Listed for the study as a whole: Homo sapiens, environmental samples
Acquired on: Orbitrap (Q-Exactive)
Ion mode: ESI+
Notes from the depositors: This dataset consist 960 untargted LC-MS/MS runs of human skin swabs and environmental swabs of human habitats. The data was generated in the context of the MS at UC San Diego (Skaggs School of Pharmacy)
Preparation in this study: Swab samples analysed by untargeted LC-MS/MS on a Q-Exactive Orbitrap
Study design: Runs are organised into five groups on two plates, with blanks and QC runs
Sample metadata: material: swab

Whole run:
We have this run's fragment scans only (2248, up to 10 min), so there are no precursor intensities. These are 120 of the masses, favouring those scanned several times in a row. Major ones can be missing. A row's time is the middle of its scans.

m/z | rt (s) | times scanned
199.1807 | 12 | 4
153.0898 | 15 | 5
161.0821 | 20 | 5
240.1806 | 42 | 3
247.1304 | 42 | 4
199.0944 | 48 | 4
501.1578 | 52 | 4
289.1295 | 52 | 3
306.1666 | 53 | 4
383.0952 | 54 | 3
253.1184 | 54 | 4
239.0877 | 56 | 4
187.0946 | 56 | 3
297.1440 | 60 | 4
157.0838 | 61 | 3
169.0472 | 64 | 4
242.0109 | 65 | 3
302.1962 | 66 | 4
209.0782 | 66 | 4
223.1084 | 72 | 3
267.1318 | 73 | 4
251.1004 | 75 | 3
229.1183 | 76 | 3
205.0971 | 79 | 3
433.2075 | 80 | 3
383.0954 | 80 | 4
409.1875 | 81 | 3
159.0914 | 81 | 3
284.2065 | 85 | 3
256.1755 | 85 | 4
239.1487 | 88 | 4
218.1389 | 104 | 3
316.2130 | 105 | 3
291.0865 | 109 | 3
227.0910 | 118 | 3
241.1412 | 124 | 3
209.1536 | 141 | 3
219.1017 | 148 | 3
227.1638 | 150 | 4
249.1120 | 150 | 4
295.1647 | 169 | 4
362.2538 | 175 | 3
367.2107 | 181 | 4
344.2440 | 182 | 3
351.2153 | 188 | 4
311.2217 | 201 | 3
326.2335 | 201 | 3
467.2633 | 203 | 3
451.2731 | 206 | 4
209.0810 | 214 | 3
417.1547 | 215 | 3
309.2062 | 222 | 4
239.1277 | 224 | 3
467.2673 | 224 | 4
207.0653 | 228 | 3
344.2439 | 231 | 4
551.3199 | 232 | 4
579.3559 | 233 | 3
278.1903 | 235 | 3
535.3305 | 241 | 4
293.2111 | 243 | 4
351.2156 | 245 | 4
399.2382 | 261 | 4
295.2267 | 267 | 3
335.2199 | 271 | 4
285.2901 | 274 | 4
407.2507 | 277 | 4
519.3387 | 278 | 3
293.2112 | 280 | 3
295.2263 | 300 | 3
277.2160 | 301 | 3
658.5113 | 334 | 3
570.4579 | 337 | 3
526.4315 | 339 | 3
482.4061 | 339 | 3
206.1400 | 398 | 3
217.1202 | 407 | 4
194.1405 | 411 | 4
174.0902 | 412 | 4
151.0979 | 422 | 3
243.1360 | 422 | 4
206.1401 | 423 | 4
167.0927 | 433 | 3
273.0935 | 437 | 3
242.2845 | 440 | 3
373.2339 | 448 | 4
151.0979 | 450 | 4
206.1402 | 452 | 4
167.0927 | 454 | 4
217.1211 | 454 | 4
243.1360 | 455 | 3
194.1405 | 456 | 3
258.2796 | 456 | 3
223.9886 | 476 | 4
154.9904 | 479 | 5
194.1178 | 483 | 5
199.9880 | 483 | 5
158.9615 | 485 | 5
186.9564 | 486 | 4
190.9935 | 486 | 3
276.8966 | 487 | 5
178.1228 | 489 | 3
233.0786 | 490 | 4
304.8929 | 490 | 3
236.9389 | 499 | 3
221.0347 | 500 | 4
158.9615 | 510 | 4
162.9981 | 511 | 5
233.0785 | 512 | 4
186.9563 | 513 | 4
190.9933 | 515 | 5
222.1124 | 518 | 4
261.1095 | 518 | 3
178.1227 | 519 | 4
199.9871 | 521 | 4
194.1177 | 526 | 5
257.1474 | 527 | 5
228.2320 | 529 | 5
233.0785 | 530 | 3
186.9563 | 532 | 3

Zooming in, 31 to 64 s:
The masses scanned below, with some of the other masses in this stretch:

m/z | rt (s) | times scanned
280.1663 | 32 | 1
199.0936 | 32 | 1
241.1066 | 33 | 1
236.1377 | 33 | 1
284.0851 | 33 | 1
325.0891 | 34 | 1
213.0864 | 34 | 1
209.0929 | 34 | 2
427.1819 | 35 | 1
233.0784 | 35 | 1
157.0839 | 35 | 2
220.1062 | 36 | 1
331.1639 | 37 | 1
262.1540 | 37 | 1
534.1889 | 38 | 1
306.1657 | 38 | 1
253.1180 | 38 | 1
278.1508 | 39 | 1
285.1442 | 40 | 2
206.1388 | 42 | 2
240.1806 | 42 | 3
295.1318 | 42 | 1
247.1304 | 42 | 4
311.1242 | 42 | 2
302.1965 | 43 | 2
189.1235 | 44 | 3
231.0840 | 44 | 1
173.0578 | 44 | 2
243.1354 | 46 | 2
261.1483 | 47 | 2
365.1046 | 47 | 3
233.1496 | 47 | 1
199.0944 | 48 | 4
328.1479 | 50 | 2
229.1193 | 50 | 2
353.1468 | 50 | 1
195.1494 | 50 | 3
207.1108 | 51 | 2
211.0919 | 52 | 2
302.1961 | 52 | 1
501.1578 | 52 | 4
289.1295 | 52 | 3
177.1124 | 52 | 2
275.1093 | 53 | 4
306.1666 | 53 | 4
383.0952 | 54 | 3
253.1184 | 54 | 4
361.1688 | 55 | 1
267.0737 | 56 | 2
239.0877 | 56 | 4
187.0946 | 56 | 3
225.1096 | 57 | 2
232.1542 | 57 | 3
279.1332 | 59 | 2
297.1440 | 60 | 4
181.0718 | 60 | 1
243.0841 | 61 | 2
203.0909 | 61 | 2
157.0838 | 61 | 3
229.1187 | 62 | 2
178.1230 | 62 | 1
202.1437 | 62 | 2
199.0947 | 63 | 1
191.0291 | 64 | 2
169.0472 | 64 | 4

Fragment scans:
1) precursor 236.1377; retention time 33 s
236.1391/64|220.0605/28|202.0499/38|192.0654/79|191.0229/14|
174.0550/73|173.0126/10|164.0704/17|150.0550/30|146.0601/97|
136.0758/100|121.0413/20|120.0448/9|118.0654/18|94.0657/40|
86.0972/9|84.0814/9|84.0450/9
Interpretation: By mass alone: 136.0758 C8H10NO+, 118.0654 C8H8N+, 94.0657 C6H8N+, 86.0972 C5H12N+, 84.0814 C5H10N+, 84.0450 C4H6NO+. Commonly read as 136.0758 (tyrosine immonium), though other structures fit.

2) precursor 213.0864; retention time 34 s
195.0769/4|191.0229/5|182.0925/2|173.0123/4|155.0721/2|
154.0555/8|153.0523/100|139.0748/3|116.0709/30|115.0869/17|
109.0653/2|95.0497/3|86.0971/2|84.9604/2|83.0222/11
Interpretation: By mass alone: 116.0709 C5H10NO2+, 115.0869 C5H11N2O+.

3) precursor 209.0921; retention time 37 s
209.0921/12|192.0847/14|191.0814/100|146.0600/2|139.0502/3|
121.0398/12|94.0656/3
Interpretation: Best ion formula, uncertain: C10H13N2O3+.
Peaks: 121.0398 C6H5N2O+ loss of C4H8O2; 191.0814 C10H11N2O2+ loss of H2O; 209.0921 precursor

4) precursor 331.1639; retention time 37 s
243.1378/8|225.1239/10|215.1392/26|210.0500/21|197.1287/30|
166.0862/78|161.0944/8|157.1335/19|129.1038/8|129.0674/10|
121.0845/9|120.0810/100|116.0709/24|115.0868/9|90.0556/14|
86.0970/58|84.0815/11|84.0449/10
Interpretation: Best ion formula, uncertain: C18H23N2O4+. Likely class: Carboxylic acids and derivatives.
Peaks: 84.0449 C4H6NO+; 84.0815 C5H10N+; 86.0970 C5H12N+; 90.0556 C3H8NO2+; 115.0868 C5H11N2O+; 116.0709 C5H10NO2+; 120.0810 C8H10N+; 157.1335 C8H17N2O+; 166.0862 C9H12NO2+; 197.1287 C10H17N2O2+; 215.1392 C10H19N2O3+; 225.1239 C11H17N2O3+; 243.1378 C16H19O2+ loss of C2H4N2O2

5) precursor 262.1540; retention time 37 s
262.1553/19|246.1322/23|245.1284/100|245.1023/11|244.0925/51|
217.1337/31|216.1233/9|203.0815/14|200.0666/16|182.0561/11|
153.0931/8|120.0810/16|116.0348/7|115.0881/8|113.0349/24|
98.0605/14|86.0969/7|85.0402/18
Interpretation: Precursor loses NH3 to 245.1284, CH3NO to 217.1337, C3H9N to 203.0815. By mass alone: 120.0810 C8H10N+, 113.0349 C4H5N2O2+, 98.0605 C5H8NO+, 86.0969 C5H12N+, 85.0402 C3H5N2O+. Commonly read as 120.0810 (phenylalanine immonium), though other structures fit.

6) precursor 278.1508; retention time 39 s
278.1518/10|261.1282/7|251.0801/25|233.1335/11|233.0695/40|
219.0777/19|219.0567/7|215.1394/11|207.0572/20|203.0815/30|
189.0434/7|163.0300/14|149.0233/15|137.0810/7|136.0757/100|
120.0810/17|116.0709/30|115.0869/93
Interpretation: Best ion formula, uncertain: C14H20N3O3+. Likely class: Carboxylic acids and derivatives.
Peaks: 115.0869 C5H11N2O+; 116.0709 C5H10NO2+; 120.0810 C8H10N+; 136.0757 C8H10NO+; 149.0233 C8H5O3+; 203.0815 C11H11N2O2+ loss of C3H9NO; 278.1518 precursor
Structure candidates for C14H19N3O3 [M+H]+, most likely first: NC(=O)C1CCCN1C(=O)C(N)Cc1ccc(O)cc1 (in silico): 11%; other: 89%

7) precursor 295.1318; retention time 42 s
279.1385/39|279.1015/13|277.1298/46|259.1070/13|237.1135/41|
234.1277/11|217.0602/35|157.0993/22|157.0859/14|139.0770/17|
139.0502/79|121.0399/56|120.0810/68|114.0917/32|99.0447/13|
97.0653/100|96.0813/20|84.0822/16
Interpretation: By mass alone: 157.0859 C8H13O3+, 120.0810 C8H10N+, 114.0917 C6H12NO+, 99.0447 C5H7O2+, 97.0653 C6H9O+, 96.0813 C6H10N+. Commonly read as 120.0810 (phenylalanine immonium), though other structures fit.

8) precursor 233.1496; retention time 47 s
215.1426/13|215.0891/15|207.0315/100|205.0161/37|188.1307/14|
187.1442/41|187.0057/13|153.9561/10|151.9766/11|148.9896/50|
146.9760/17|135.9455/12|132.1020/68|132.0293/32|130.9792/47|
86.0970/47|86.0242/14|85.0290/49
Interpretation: C10H21N2O4+; most likely C10H20N2O4 as [M+H]+. No structure assigned.

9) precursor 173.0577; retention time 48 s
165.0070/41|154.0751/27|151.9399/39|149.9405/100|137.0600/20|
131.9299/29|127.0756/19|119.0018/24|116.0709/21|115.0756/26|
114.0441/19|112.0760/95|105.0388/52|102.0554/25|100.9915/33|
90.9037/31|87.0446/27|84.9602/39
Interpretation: By mass alone: 102.0554 C4H8NO2+, 87.0446 C4H7O2+.

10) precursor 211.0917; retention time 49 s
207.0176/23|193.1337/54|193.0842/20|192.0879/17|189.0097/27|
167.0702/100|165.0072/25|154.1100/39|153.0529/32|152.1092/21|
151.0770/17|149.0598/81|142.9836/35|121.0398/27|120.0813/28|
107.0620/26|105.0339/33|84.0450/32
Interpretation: By mass alone: 120.0813 C8H10N+, 84.0450 C4H6NO+. Commonly read as 120.0813 (phenylalanine immonium), 84.0450 (glutamate or glutamine fragment), though other structures fit.

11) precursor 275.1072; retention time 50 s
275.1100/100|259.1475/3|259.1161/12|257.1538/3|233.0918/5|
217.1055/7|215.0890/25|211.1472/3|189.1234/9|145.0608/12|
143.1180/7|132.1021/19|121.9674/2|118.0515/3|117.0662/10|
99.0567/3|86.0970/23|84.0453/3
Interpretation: By mass alone: 145.0608 C5H9N2O3+, 143.1180 C7H15N2O+, 132.1021 C6H14NO2+, 117.0662 C4H9N2O2+, 86.0970 C5H12N+. Commonly read as 86.0970 (leucine or isoleucine immonium), though other structures fit.

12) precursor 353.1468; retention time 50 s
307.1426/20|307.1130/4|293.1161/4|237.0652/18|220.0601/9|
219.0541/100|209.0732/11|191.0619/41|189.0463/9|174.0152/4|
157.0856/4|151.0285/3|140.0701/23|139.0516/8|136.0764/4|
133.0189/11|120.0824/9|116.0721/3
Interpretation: [2M+Na]+ of C9H11NO2, probably Phenylalanine, NC(Cc1ccccc1)C(=O)O. Another ion of the same compound would help confirm this.
Peaks: 140.0701 C7H10NO2+; 157.0856 C8H13O3+; 219.0541 C12H8N2NaO+; 293.1161 C17H18NaO3+ loss of CH4N2O; 307.1426 C17H20N2NaO2+ loss of CH2O2

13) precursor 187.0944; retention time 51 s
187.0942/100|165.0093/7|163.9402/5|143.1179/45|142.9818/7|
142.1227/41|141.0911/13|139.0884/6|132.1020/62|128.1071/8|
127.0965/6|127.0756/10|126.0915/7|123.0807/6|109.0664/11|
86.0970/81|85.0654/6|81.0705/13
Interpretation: No annotation.

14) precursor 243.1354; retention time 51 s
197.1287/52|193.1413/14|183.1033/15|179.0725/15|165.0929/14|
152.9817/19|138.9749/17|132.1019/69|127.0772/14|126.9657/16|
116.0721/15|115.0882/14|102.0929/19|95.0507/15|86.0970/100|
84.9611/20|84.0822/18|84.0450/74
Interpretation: By mass alone: 132.1019 C6H14NO2+, 86.0970 C5H12N+, 84.0450 C4H6NO+. Commonly read as 86.0970 (leucine or isoleucine immonium), 84.0450 (glutamate or glutamine fragment), though other structures fit.

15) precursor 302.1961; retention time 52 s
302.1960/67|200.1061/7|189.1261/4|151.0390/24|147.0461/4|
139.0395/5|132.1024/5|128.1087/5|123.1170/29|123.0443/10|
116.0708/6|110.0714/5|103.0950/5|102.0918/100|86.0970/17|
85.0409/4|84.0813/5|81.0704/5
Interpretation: [M+H]+ of C15H27NO5; best candidate, uncertain: CC1(C)CC(OC(=O)CCC(=O)O)CC(C)(C)N1CCO.
Peaks: 81.0704 C6H9+; 84.0813 C5H10N+; 86.0970 C5H12N+; 102.0918 C5H12NO+; 116.0708 C5H10NO2+; 123.0443 C7H7O2+; 123.1170 C9H15+; 132.1024 C6H14NO2+; 139.0395 C7H7O3+; 151.0390 C8H7O3+; 302.1960 precursor
Structure candidates for C15H27NO5 [M+H]+, most likely first: CC1(C)CC(OC(=O)CCC(=O)O)CC(C)(C)N1CCO: 69%; other: 31%

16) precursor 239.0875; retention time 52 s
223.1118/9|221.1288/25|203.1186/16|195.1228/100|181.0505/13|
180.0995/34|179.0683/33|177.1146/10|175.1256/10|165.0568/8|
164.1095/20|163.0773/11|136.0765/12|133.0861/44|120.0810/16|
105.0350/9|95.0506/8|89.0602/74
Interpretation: By mass alone: 136.0765 C8H10NO+, 133.0861 C6H13O3+. Commonly read as 133.0861 (polyethylene glycol unit), though other structures fit.

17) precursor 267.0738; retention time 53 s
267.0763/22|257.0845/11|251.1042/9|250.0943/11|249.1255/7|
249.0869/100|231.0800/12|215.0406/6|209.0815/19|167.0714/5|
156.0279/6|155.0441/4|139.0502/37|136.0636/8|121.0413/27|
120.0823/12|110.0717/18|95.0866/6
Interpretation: Best ion formula, uncertain: C10H16KN2O4+. Another ion of the same compound would help confirm this.

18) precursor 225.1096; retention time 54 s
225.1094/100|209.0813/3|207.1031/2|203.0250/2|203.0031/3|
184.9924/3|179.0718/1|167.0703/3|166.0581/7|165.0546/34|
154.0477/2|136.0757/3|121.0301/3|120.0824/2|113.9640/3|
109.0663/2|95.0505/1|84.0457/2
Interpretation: Best ion formula, uncertain: C10H18NaO4+. A better scan would help confirm this.

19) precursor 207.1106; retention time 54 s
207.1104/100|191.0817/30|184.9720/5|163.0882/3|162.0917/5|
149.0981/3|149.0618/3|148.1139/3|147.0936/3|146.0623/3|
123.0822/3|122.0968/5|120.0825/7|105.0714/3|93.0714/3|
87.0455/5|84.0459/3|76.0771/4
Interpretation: Best ion formula, uncertain: C9H16N2NaO2+. Another ion of the same compound would help confirm this.

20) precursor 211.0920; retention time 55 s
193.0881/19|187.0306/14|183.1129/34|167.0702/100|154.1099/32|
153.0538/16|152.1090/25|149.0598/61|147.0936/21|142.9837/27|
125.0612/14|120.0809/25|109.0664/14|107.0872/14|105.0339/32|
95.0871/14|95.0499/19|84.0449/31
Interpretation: By mass alone: 120.0809 C8H10N+, 95.0499 C6H7O+, 84.0449 C4H6NO+. Commonly read as 120.0809 (phenylalanine immonium), 84.0449 (glutamate or glutamine fragment), though other structures fit.

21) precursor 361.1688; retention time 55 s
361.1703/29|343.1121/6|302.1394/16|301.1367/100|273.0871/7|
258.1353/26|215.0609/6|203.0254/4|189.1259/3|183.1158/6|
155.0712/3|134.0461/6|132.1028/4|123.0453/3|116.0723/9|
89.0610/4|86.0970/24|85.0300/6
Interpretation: By mass alone: 134.0461 C5H4N5+, 86.0970 C5H12N+. Commonly read as 86.0970 (leucine or isoleucine immonium), though other structures fit.

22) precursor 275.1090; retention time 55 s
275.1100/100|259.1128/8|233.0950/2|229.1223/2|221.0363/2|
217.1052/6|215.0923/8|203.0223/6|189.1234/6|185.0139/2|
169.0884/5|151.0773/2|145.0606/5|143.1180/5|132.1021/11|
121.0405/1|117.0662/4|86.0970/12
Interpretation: No confident match or formula.

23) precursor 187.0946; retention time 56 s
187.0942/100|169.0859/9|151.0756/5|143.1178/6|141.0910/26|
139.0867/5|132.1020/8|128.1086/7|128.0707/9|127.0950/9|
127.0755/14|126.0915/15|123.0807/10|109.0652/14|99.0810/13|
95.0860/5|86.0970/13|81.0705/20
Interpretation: By mass alone: 141.0910 C8H13O2+, 139.0867 C7H11N2O+, 128.0707 C6H10NO2+, 127.0755 C7H11O2+.

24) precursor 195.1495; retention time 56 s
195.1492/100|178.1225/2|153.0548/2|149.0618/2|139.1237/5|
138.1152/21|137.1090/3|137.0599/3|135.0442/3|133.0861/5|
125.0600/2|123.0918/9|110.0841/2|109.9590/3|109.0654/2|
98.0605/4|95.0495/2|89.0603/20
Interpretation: Best ion formula, uncertain: C11H19N2O+. Another ion of the same compound would help confirm this.
Peaks: 95.0495 C6H7O+; 98.0605 C5H8NO+ loss of C6H11N; 109.0654 C7H9O+ loss of C4H10N2; 123.0918 C7H11N2+ loss of C4H8O; 139.1237 C8H15N2+ loss of C3H4O; 178.1225 C11H16NO+ loss of NH3; 195.1492 precursor

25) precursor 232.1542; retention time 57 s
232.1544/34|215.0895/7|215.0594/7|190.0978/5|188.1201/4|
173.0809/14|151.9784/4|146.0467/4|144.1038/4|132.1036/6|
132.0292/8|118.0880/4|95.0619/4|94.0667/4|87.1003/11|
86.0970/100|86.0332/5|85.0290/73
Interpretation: The ion is C11H22NO4+. Likely class: Carboxylic acids and derivatives. A better scan would help confirm this.
Peaks: 85.0290 C4H5O2+; 86.0970 C5H12N+; 132.0292 C4H6NO4+; 173.0809 C8H13O4+ loss of C3H9N; 232.1544 precursor

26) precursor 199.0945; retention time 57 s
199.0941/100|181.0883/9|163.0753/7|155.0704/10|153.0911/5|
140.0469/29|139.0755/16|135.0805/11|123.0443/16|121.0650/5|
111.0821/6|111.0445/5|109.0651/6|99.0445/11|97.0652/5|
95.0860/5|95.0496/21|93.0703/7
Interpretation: By mass alone: 155.0704 C8H11O3+, 123.0443 C7H7O2+.

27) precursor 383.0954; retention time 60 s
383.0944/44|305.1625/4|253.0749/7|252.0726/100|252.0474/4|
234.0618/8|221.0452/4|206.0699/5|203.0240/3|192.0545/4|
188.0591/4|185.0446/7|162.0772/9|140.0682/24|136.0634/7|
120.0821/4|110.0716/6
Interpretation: Best ion formula, uncertain: C15H20NaO10+. Some main peaks are unassigned, so the spectrum may be mixed.

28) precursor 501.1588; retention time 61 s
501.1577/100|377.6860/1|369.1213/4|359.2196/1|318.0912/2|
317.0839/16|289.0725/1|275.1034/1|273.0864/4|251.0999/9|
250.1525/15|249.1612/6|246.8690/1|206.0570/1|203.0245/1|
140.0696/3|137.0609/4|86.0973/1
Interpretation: The ion is C20H30NaO13+. A better scan would help confirm this.

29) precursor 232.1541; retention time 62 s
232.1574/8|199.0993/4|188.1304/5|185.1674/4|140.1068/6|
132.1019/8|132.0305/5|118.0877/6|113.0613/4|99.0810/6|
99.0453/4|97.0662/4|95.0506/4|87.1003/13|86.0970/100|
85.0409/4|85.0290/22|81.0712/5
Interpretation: The ion is C11H22NO4+. Likely class: Carboxylic acids and derivatives. A better scan would help confirm this.
Peaks: 85.0290 C4H5O2+; 86.0970 C5H12N+; 99.0810 C6H11O+; 132.1019 C6H14NO2+; 140.1068 C8H14NO+ loss of C3H8O3

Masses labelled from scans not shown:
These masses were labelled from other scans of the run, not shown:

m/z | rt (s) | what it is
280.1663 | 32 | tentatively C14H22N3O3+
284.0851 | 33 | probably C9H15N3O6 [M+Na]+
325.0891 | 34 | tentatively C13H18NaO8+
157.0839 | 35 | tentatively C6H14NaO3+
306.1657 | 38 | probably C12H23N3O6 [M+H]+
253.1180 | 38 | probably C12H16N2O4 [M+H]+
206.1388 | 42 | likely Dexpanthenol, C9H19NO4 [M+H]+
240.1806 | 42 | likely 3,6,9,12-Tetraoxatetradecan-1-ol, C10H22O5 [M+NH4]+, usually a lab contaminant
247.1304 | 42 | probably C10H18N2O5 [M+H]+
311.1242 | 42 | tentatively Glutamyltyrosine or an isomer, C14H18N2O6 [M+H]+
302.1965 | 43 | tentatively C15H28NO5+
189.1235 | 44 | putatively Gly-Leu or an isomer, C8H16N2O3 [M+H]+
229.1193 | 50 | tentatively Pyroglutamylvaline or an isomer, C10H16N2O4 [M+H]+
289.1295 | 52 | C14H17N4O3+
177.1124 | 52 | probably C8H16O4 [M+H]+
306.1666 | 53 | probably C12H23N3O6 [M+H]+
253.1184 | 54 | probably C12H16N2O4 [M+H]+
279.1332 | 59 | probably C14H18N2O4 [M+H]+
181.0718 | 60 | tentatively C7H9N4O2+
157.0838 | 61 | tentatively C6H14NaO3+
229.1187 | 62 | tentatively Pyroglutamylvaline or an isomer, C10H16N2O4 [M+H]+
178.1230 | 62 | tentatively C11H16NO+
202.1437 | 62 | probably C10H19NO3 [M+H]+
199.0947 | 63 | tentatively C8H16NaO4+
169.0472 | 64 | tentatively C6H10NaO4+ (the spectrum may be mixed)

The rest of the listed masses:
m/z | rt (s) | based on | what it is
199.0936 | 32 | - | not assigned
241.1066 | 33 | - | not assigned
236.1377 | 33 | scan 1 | not assigned
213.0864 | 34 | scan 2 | not assigned
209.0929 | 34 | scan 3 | tentatively C10H13N2O3+
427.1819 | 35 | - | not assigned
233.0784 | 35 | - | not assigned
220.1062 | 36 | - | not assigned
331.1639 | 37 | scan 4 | tentatively C18H23N2O4+
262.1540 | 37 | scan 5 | not assigned
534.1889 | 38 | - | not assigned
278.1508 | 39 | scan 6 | tentatively C14H20N3O3+
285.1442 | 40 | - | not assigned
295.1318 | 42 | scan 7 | not assigned
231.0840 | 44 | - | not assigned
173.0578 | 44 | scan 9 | not assigned
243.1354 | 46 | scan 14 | not assigned
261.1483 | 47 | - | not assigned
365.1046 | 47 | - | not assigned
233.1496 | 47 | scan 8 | probably C10H20N2O4 [M+H]+
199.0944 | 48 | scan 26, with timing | probably [M+Na]+ of the molecule that gives 177.1124 (C8H16O4)
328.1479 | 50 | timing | probably [M+Na]+ of the molecule that gives 306.1666 (C12H23N3O6)
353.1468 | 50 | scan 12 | likely Phenylalanine, C9H11NO2 [2M+Na]+
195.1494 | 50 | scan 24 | tentatively C11H19N2O+
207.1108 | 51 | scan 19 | tentatively C9H16N2NaO2+
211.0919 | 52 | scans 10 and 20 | not assigned
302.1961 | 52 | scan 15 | tentatively CC1(C)CC(OC(=O)CCC(=O)O)CC(C)(C)N1CCO, C15H27NO5 [M+H]+, usually a lab contaminant
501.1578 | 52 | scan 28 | probably C20H30NaO13+
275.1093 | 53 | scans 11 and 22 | not assigned
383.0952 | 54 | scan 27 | tentatively C15H20NaO10+ (the spectrum may be mixed)
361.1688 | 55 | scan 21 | not assigned
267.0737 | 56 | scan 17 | tentatively C10H16KN2O4+
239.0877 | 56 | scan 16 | not assigned
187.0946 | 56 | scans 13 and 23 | not assigned
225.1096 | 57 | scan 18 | tentatively C10H18NaO4+
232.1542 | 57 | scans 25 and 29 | probably C11H22NO4+
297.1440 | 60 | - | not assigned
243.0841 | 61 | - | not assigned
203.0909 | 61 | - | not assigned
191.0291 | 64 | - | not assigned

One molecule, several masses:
- At 52 s, 2 masses probably come from one molecule, C8H16O4: 177.1124 [M+H]+ and 199.0944 [M+Na]+.
- At 53 s, 2 masses probably come from one molecule, C12H23N3O6: 306.1666 [M+H]+ and 328.1479 [M+Na]+.